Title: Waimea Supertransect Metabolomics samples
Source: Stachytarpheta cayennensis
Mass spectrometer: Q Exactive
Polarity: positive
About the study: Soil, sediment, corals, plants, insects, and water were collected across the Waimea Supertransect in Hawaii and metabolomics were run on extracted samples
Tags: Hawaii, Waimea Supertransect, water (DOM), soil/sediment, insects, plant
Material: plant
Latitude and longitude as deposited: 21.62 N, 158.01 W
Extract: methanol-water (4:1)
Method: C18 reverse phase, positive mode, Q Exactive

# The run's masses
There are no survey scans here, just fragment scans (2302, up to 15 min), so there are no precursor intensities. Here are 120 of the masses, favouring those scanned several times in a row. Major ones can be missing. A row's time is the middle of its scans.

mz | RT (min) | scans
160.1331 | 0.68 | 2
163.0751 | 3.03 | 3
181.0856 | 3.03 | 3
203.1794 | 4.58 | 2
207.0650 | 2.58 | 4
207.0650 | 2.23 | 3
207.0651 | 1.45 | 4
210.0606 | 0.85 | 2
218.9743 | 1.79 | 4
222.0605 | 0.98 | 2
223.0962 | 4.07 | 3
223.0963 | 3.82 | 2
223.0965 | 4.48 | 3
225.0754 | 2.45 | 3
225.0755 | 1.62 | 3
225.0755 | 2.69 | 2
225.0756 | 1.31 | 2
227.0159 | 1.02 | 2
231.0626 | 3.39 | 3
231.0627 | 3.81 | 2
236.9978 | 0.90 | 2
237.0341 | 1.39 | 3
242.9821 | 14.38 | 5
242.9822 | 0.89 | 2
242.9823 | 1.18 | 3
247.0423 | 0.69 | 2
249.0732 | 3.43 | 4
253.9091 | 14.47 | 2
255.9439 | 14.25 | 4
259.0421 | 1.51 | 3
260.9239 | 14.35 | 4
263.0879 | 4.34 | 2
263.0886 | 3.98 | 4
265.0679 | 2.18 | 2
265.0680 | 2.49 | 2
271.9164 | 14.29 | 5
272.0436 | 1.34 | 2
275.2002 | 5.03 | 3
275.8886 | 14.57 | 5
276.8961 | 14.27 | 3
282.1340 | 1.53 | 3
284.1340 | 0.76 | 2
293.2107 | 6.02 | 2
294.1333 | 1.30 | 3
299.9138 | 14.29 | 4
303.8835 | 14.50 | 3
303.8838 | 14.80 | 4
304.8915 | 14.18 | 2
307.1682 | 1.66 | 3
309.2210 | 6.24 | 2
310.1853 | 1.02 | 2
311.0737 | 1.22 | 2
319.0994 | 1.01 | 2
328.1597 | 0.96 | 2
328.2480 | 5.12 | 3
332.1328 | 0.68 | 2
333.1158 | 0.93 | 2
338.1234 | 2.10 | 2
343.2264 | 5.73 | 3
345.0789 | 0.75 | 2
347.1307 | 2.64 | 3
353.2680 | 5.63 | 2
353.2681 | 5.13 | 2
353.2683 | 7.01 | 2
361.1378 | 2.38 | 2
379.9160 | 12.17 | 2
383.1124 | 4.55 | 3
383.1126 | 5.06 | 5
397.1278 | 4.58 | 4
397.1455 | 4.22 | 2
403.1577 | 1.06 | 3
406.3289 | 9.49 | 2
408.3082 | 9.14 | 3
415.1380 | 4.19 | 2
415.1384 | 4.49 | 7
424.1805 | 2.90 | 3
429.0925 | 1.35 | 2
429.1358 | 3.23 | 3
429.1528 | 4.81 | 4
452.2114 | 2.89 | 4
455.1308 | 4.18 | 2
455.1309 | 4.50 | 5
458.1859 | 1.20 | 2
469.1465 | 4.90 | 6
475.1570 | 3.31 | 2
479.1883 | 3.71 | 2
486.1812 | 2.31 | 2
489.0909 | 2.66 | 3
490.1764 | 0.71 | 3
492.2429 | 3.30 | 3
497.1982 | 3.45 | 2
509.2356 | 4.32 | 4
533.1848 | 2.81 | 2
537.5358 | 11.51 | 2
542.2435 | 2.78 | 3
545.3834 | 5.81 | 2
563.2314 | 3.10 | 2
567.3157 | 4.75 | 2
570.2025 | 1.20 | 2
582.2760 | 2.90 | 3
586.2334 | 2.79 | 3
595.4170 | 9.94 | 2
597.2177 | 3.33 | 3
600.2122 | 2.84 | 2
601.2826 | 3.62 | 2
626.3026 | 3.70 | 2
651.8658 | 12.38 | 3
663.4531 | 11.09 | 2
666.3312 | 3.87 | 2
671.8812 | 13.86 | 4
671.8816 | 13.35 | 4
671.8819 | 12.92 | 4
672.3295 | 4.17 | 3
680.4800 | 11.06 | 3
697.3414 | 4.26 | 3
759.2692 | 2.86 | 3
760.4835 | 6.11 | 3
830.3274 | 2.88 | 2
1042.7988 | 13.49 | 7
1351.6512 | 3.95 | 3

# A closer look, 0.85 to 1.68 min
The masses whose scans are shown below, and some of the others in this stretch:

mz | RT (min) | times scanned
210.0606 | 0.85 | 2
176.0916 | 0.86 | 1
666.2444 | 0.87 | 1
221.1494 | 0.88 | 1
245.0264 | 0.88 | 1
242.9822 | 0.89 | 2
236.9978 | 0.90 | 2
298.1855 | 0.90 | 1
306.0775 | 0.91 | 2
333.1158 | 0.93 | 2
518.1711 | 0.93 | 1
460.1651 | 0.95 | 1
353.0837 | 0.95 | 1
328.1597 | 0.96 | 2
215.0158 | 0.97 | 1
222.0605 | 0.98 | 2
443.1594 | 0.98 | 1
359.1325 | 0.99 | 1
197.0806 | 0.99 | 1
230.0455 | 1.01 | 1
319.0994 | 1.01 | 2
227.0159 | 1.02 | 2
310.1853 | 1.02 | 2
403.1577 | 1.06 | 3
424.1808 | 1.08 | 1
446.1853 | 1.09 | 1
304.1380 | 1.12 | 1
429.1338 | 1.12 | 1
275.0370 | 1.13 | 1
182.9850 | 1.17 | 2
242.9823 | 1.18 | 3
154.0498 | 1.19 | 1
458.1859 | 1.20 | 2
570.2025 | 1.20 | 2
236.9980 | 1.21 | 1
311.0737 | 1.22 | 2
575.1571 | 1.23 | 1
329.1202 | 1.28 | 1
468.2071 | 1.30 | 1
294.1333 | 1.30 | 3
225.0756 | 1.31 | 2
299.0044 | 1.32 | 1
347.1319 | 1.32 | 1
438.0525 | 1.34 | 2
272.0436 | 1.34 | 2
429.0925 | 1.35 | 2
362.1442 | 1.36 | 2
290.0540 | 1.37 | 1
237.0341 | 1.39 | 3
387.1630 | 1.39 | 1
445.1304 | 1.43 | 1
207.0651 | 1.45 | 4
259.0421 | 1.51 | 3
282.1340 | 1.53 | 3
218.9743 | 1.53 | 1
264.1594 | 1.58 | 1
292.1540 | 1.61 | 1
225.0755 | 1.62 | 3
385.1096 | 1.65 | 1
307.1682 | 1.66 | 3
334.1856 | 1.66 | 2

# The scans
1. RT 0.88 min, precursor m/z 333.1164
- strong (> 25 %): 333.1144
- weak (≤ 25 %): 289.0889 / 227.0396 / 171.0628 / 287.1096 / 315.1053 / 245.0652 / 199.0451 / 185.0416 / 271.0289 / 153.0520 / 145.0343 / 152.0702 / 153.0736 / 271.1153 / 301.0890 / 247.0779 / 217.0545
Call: C12H22NaO9+; most likely C12H22O9 as [M+Na]+. No structure assigned. A better scan would help confirm this.
Annotated peaks:
  153.0520 = C6H10NaO3+
  171.0628 = C6H12NaO4+
  185.0416 = C6H10NaO5+
  199.0451 = C5H11O8+
  217.0545 = C5H13O9+
  227.0396 = C6H11O9+
  245.0652 = C10H13O7+
  271.1153 = C11H20NaO6+
  287.1096 = C11H20NaO7+
  289.0889 = C10H18NaO8+
  301.0890 = C11H18NaO8+
  315.1053 = C12H20NaO8+
  333.1144 = C12H22NaO9+ (precursor)

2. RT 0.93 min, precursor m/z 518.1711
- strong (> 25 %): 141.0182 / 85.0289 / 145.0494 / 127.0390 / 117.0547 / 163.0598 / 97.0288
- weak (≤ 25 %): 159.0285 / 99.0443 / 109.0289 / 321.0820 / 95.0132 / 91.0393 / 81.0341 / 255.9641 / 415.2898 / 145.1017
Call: C18H32NO16+; most likely C18H28O16 as [M+NH4]+. No structure assigned.
Annotated peaks:
  81.0341 = C5H5O+
  85.0289 = C4H5O2+
  91.0393 = C3H7O3+
  95.0132 = C5H3O2+
  97.0288 = C5H5O2+
  99.0443 = C5H7O2+
  109.0289 = C6H5O2+
  117.0547 = C5H9O3+
  127.0390 = C6H7O3+
  141.0182 = C6H5O4+
  145.0494 = C6H9O4+
  159.0285 = C6H7O5+
  163.0598 = C6H11O5+
  321.0820 = C12H17O10+

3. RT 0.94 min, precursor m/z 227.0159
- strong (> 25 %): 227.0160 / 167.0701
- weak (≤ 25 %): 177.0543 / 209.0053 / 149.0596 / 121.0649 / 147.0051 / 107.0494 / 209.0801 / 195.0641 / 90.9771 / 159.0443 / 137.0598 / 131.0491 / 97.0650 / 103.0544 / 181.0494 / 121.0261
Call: Ion formula probably C7H8NaO7+.

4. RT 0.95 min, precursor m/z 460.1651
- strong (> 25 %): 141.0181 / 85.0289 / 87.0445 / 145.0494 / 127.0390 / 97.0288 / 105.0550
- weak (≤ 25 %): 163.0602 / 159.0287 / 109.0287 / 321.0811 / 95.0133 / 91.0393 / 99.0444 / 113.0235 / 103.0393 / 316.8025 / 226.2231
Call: C16H30NO14+; most likely C16H26O14 as [M+NH4]+. No structure assigned.
Annotated peaks:
  85.0289 = C4H5O2+
  87.0445 = C4H7O2+
  91.0393 = C3H7O3+
  95.0133 = C5H3O2+
  97.0288 = C5H5O2+
  105.0550 = C4H9O3+
  109.0287 = C6H5O2+
  127.0390 = C6H7O3+
  141.0181 = C6H5O4+
  145.0494 = C6H9O4+
  159.0287 = C6H7O5+
  163.0602 = C6H11O5+

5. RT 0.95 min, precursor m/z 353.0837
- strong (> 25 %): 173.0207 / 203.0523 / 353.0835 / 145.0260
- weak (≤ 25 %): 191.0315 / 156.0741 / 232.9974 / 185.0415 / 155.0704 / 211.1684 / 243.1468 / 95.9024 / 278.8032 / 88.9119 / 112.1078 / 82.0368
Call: C14H18NaO9+; most likely C14H18O9 as [M+Na]+. No structure assigned.
Chance of each structure for C14H18O9 [M+Na]+:
  O=C(O)C(OC1OC(CO)C(O)C(O)C1O)c1ccc(O)cc1 (in silico), p=16%
  something else, p=84%
Annotated peaks:
  145.0260 = C7H6NaO2+
  155.0704 = C8H11O3+
  173.0207 = C8H6NaO3+
  185.0415 = C6H10NaO5+
  191.0315 = C8H8NaO4+
  203.0523 = C6H12NaO6+
  353.0835 = C14H18NaO9+ (precursor)

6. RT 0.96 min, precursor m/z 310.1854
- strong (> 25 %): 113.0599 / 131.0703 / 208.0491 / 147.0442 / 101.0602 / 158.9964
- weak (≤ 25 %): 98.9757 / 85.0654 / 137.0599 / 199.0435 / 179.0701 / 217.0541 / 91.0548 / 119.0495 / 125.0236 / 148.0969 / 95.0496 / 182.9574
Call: Ion formula probably C12H25N5NaO3+. This ion alone may not settle the call.
Annotated peaks:
  85.0654 = C5H9O+
  91.0548 = C7H7+
  95.0496 = C6H7O+
  101.0602 = C5H9O2+
  113.0599 = C6H9O2+
  119.0495 = C8H7O+
  125.0236 = C6H5O3+
  131.0703 = C6H11O3+
  137.0599 = C8H9O2+
  147.0442 = C9H7O2+
  148.0969 = C6H14NO3+

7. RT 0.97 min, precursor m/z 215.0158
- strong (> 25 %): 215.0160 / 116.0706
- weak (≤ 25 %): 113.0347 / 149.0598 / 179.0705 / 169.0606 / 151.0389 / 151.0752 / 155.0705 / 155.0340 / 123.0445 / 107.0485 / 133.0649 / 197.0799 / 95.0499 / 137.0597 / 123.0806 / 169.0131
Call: Ion formula probably C6H8NaO7+.

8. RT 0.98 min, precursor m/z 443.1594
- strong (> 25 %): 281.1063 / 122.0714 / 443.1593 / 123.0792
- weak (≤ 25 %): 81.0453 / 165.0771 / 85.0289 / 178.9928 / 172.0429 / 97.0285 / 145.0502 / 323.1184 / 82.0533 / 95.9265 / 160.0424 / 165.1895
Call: Ion formula probably C18H27N4O7S+.
Chance of each structure for C18H26N4O7S [M+H]+:
  Cc1ncc(Cn2c(C)c(CCOC3OC(CO)C(O)C(O)C3O)sc2=O)c(N)n1 (in silico), p=17%
  something else, p=83%
Annotated peaks:
  81.0453 = C4H5N2+
  122.0714 = C6H8N3+
  123.0792 = C6H9N3+•
  281.1063 = C12H17N4O2S+
  443.1593 = C18H27N4O7S+ (precursor)

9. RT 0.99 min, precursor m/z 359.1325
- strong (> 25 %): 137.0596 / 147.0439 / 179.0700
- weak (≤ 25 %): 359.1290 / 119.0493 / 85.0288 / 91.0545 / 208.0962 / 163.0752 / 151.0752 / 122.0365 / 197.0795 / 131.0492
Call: C16H23O9+; most likely C16H22O9 as [M+H]+. No structure assigned.
Annotated peaks:
  119.0493 = C8H7O+
  137.0596 = C8H9O2+
  147.0439 = C9H7O2+
  179.0700 = C10H11O3+

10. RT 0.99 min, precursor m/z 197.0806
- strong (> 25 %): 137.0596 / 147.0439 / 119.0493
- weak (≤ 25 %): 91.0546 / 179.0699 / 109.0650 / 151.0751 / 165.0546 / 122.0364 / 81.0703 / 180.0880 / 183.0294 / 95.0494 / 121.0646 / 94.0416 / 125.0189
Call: [M+H]+ of C10H12O4; a weak lead is 4Hydroxy3MEthoxyPhenylPropionic acid, COc1cc(CCC(=O)O)ccc1O or something close to it.
Chance of each structure for C10H12O4 [M+H]+:
  4Hydroxy3MEthoxyPhenylPropionic acid, COc1cc(CCC(=O)O)ccc1O, p=16%
  COc1cc(CC(=O)CO)ccc1O, p=9%
  1-(4-hydroxy-3-methoxyphenyl)-2-methoxyethanone, COCC(=O)c1ccc(O)c(OC)c1, p=8%
  something else, p=67%
Annotated peaks:
  91.0546 = C7H7+
  119.0493 = C8H7O+
  137.0596 = C8H9O2+
  147.0439 = C9H7O2+
  179.0699 = C10H11O3+

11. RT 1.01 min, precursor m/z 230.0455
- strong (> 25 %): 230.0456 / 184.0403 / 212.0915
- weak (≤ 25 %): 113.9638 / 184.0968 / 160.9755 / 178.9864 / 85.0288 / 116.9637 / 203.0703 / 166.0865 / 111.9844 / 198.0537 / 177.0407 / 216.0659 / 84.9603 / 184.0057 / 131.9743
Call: Probably not a sample metabolite as such: iron adduct ion, FeC6H14N4O2+.

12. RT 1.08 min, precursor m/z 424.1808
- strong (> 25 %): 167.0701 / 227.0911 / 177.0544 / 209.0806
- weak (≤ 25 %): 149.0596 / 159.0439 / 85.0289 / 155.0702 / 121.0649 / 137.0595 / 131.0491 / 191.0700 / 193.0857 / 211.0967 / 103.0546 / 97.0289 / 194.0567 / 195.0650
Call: C17H30NO11+; most likely C17H26O11 as [M+NH4]+. No structure assigned.
Chance of each structure for C17H26O11 [M+NH4]+:
  COc1cc(C(O)C(O)CO)cc(OC)c1OC1OC(CO)C(O)C(O)C1O, p=15%
  COc1cc(C(O)C(CO)OC2OC(CO)C(O)C(O)C2O)cc(OC)c1O, p=13%
  COc1cc(C(OC2OC(CO)C(O)C(O)C2O)C(O)CO)cc(OC)c1O, p=12%
  COc1cc(C(O)C(O)COC2OC(CO)C(O)C(O)C2O)cc(OC)c1O, p=3%
  something else, p=57%
Annotated peaks:
  149.0596 = C9H9O2+
  167.0701 = C9H11O3+
  177.0544 = C10H9O3+
  209.0806 = C11H13O4+
  227.0911 = C11H15O5+

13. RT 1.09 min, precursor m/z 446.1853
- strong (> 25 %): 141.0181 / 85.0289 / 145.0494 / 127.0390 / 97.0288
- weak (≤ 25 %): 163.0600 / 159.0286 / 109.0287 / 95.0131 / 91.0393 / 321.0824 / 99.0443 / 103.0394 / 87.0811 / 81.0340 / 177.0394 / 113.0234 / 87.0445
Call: C16H32NO13+; most likely C16H28O13 as [M+NH4]+. No structure assigned.
Annotated peaks:
  85.0289 = C4H5O2+
  91.0393 = C3H7O3+
  95.0131 = C5H3O2+
  97.0288 = C5H5O2+
  99.0443 = C5H7O2+
  109.0287 = C6H5O2+
  127.0390 = C6H7O3+
  141.0181 = C6H5O4+
  145.0494 = C6H9O4+
  159.0286 = C6H7O5+
  163.0600 = C6H11O5+

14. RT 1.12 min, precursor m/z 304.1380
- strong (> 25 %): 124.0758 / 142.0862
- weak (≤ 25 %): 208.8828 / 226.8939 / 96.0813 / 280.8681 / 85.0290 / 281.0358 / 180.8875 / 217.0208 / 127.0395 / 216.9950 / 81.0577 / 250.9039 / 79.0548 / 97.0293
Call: C13H22NO7+; most likely C13H21NO7 as [M+H]+. No structure assigned.
Annotated peaks:
  96.0813 = C6H10N+
  124.0758 = C7H10NO+
  142.0862 = C7H12NO2+

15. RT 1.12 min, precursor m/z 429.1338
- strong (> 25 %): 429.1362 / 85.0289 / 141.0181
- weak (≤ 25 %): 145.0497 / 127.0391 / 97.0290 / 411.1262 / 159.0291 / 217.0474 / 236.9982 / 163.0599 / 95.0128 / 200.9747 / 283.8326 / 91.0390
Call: Low-mass fragments fit 159.0291 C6H7O5+, 145.0497 C6H9O4+, 127.0391 C6H7O3+, 97.0290 C5H5O2+, 95.0128 C5H3O2+, 91.0390 C3H7O3+, 85.0289 C4H5O2+.

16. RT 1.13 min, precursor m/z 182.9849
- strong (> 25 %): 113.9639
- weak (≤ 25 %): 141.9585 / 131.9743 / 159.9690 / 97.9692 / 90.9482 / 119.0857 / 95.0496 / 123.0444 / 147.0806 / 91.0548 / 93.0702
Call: Likely inorganic or metal-containing ion.

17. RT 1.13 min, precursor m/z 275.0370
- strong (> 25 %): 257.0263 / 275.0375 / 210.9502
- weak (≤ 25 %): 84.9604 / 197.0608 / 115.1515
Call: C8H12NaO9+; most likely C8H12O9 as [M+Na]+. No structure assigned. A better scan would help confirm this.
Annotated peaks:
  257.0263 = C8H10NaO8+
  275.0375 = C8H12NaO9+ (precursor)

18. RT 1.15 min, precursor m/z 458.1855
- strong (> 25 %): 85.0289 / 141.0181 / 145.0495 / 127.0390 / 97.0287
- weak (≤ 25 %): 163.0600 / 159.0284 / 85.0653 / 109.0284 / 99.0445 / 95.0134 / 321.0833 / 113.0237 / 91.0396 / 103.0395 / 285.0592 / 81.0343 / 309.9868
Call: C17H32NO13+; most likely C17H28O13 as [M+NH4]+. No structure assigned.
Annotated peaks:
  85.0289 = C4H5O2+
  85.0653 = C5H9O+
  95.0134 = C5H3O2+
  97.0287 = C5H5O2+
  99.0445 = C5H7O2+
  109.0284 = C6H5O2+
  113.0237 = C5H5O3+
  127.0390 = C6H7O3+
  141.0181 = C6H5O4+
  145.0495 = C6H9O4+
  159.0284 = C6H7O5+
  163.0600 = C6H11O5+

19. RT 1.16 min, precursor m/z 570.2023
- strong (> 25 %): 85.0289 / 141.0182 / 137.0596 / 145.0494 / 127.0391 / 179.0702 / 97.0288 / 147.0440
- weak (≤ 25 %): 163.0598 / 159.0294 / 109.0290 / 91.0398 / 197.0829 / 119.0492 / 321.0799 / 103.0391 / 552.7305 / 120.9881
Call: Ion formula C22H36NO16+; adduct and structure open.
Annotated peaks:
  85.0289 = C4H5O2+
  91.0398 = C3H7O3+
  97.0288 = C5H5O2+
  103.0391 = C4H7O3+
  109.0290 = C6H5O2+
  119.0492 = C8H7O+
  127.0391 = C6H7O3+
  137.0596 = C8H9O2+
  141.0182 = C6H5O4+
  145.0494 = C6H9O4+
  147.0440 = C9H7O2+
  159.0294 = C6H7O5+
  163.0598 = C6H11O5+
  179.0702 = C10H11O3+

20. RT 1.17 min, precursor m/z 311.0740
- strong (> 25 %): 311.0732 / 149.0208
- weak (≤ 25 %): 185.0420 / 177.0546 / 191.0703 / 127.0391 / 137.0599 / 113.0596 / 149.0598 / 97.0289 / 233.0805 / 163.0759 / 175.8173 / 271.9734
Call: C12H16NaO8+; most likely C12H16O8 as [M+Na]+. No structure assigned. Class: Organooxygen compounds.
Chance of each structure for C12H16O8 [M+Na]+:
  Glucosylisomaltol, CC(=O)c1occc1OC1OC(CO)C(O)C(O)C1O, p=13%
  Cc1occc(=O)c1OC1OC(CO)C(O)C(O)C1O, p=8%
  something else, p=79%
Annotated peaks:
  97.0289 = C5H5O2+
  113.0596 = C6H9O2+
  127.0391 = C6H7O3+
  137.0599 = C8H9O2+
  149.0208 = C6H6NaO3+
  149.0598 = C9H9O2+
  163.0759 = C10H11O2+
  177.0546 = C10H9O3+
  185.0420 = C6H10NaO5+
  191.0703 = C11H11O3+
  311.0732 = C12H16NaO8+ (precursor)

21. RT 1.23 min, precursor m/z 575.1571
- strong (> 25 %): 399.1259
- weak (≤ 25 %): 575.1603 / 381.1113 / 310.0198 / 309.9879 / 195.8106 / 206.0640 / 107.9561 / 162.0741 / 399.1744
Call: Ion formula probably C22H32NaO16+.
Annotated peaks:
  399.1259 = C16H24NaO10+
  575.1603 = C22H32NaO16+ (precursor)

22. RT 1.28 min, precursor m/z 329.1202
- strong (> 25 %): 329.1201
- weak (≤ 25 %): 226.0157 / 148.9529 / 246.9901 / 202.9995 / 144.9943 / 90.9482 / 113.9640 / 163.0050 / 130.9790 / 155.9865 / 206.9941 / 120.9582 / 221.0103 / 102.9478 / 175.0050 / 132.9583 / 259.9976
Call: Ion formula probably C13H22NaO8+. This ion alone may not settle the call.

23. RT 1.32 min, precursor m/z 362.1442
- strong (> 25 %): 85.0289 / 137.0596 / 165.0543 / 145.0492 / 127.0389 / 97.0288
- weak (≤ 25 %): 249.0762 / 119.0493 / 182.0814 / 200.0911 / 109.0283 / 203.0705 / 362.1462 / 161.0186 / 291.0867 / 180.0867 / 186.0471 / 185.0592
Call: C15H24NO9+; most likely C15H20O9 as [M+NH4]+. No structure assigned.
Annotated peaks:
  85.0289 = C4H5O2+
  97.0288 = C5H5O2+
  109.0283 = C6H5O2+
  119.0493 = C8H7O+
  127.0389 = C6H7O3+
  137.0596 = C8H9O2+
  145.0492 = C6H9O4+
  165.0543 = C9H9O3+
  180.0867 = C6H14NO5+
  182.0814 = C9H12NO3+
  185.0592 = C12H9O2+
  200.0911 = C9H14NO4+
  203.0705 = C12H11O3+
  249.0762 = C13H13O5+
  291.0867 = C15H15O6+
  362.1462 = C15H24NO9+ (precursor)

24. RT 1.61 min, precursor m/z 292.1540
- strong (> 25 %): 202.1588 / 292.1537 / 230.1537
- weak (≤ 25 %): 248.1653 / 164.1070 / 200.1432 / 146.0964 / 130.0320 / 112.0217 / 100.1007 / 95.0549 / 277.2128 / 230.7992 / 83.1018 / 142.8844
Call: Ion formula C16H22NO4+; adduct and structure open.
Annotated peaks:
  146.0964 = C10H12N+
  164.1070 = C10H14NO+
  200.1432 = C14H18N+
  202.1588 = C14H20N+
  230.1537 = C15H20NO+
  248.1653 = C15H22NO2+
  292.1537 = C16H22NO4+ (precursor)

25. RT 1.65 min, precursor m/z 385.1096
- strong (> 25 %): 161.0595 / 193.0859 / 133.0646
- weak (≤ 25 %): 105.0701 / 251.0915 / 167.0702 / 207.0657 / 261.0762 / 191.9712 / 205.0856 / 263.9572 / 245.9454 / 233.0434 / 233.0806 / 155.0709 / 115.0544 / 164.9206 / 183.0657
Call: Ranked ion formulas (unconfirmed): C21H21O5S+, score 0.30; C15H22NaO10+, score 0.25. Low-mass fragments fit 155.0709 C8H11O3+, 105.0701 C8H9+.

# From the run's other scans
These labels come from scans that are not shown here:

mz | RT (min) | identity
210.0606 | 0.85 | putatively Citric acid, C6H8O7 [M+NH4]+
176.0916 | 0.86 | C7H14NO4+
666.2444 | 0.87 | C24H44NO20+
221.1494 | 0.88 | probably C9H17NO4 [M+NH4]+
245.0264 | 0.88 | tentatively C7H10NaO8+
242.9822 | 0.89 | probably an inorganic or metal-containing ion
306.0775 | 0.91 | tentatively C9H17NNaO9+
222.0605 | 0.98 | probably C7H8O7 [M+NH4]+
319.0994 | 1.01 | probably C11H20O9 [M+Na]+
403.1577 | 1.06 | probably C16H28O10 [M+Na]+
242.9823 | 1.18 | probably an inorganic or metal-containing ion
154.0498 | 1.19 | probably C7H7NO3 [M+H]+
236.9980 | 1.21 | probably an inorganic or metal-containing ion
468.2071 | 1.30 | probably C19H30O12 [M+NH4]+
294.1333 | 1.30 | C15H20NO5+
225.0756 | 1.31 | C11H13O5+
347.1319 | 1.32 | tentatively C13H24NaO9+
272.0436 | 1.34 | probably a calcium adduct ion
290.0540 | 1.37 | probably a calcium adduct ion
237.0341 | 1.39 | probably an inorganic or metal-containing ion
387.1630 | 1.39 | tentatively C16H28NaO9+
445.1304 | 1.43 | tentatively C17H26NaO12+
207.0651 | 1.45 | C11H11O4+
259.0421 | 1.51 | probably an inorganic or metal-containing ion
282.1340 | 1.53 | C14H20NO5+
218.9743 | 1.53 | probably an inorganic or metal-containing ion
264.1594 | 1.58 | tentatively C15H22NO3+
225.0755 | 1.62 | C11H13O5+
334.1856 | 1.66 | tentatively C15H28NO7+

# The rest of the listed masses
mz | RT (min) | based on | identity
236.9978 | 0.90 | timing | probably [M+2Na-H]+ of the molecule that gives 210.0606 (putatively Citric acid)
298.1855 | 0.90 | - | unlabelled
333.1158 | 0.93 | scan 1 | probably C12H22O9 [M+Na]+
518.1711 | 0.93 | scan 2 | probably C18H28O16 [M+NH4]+
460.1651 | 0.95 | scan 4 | probably C16H26O14 [M+NH4]+
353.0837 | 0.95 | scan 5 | probably C14H18O9 [M+Na]+
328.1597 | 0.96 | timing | probably [M+NH4]+ of the molecule that gives 333.1158 (C12H22O9)
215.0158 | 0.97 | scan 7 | tentatively C6H8NaO7+
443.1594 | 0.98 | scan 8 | tentatively C18H27N4O7S+
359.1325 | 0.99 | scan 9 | probably C16H22O9 [M+H]+
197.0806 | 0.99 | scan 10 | tentatively 4Hydroxy3MEthoxyPhenylPropionic acid or an isomer, C10H12O4 [M+H]+
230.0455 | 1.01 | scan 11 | probably an iron adduct ion
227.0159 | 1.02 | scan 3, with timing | probably [M+Na]+ of the molecule that gives 222.0605 (C7H8O7)
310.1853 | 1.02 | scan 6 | tentatively C12H25N5NaO3+
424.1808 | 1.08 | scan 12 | probably C17H26O11 [M+NH4]+
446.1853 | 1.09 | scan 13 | probably C16H28O13 [M+NH4]+
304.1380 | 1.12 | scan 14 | probably C13H21NO7 [M+H]+
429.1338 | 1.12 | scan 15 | unlabelled
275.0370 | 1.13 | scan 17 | probably C8H12O9 [M+Na]+
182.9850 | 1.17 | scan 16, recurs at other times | probably an inorganic or metal-containing ion (perhaps background, or a peak's tail)
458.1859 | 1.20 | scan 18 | probably C17H28O13 [M+NH4]+
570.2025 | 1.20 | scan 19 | C22H36NO16+
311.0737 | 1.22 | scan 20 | probably C12H16O8 [M+Na]+
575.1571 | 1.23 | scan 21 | tentatively C22H32NaO16+
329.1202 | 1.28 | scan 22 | tentatively C13H22NaO8+
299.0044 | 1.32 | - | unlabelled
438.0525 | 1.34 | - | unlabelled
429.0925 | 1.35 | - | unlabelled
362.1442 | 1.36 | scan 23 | probably C15H20O9 [M+NH4]+
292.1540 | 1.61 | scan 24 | C16H22NO4+
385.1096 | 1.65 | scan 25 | unlabelled
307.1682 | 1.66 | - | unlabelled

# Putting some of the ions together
- At 0.85 min, 2 masses probably come from one molecule, putatively Citric acid (C6H8O7): 210.0606 [M+NH4]+ and 236.9978 [M+2Na-H]+.
- At 0.93 min, 2 masses probably come from one molecule, C12H22O9: 333.1158 [M+Na]+ and 328.1597 [M+NH4]+.
- At 0.98 min, 2 masses probably come from one molecule, C7H8O7: 222.0605 [M+NH4]+ and 227.0159 [M+Na]+.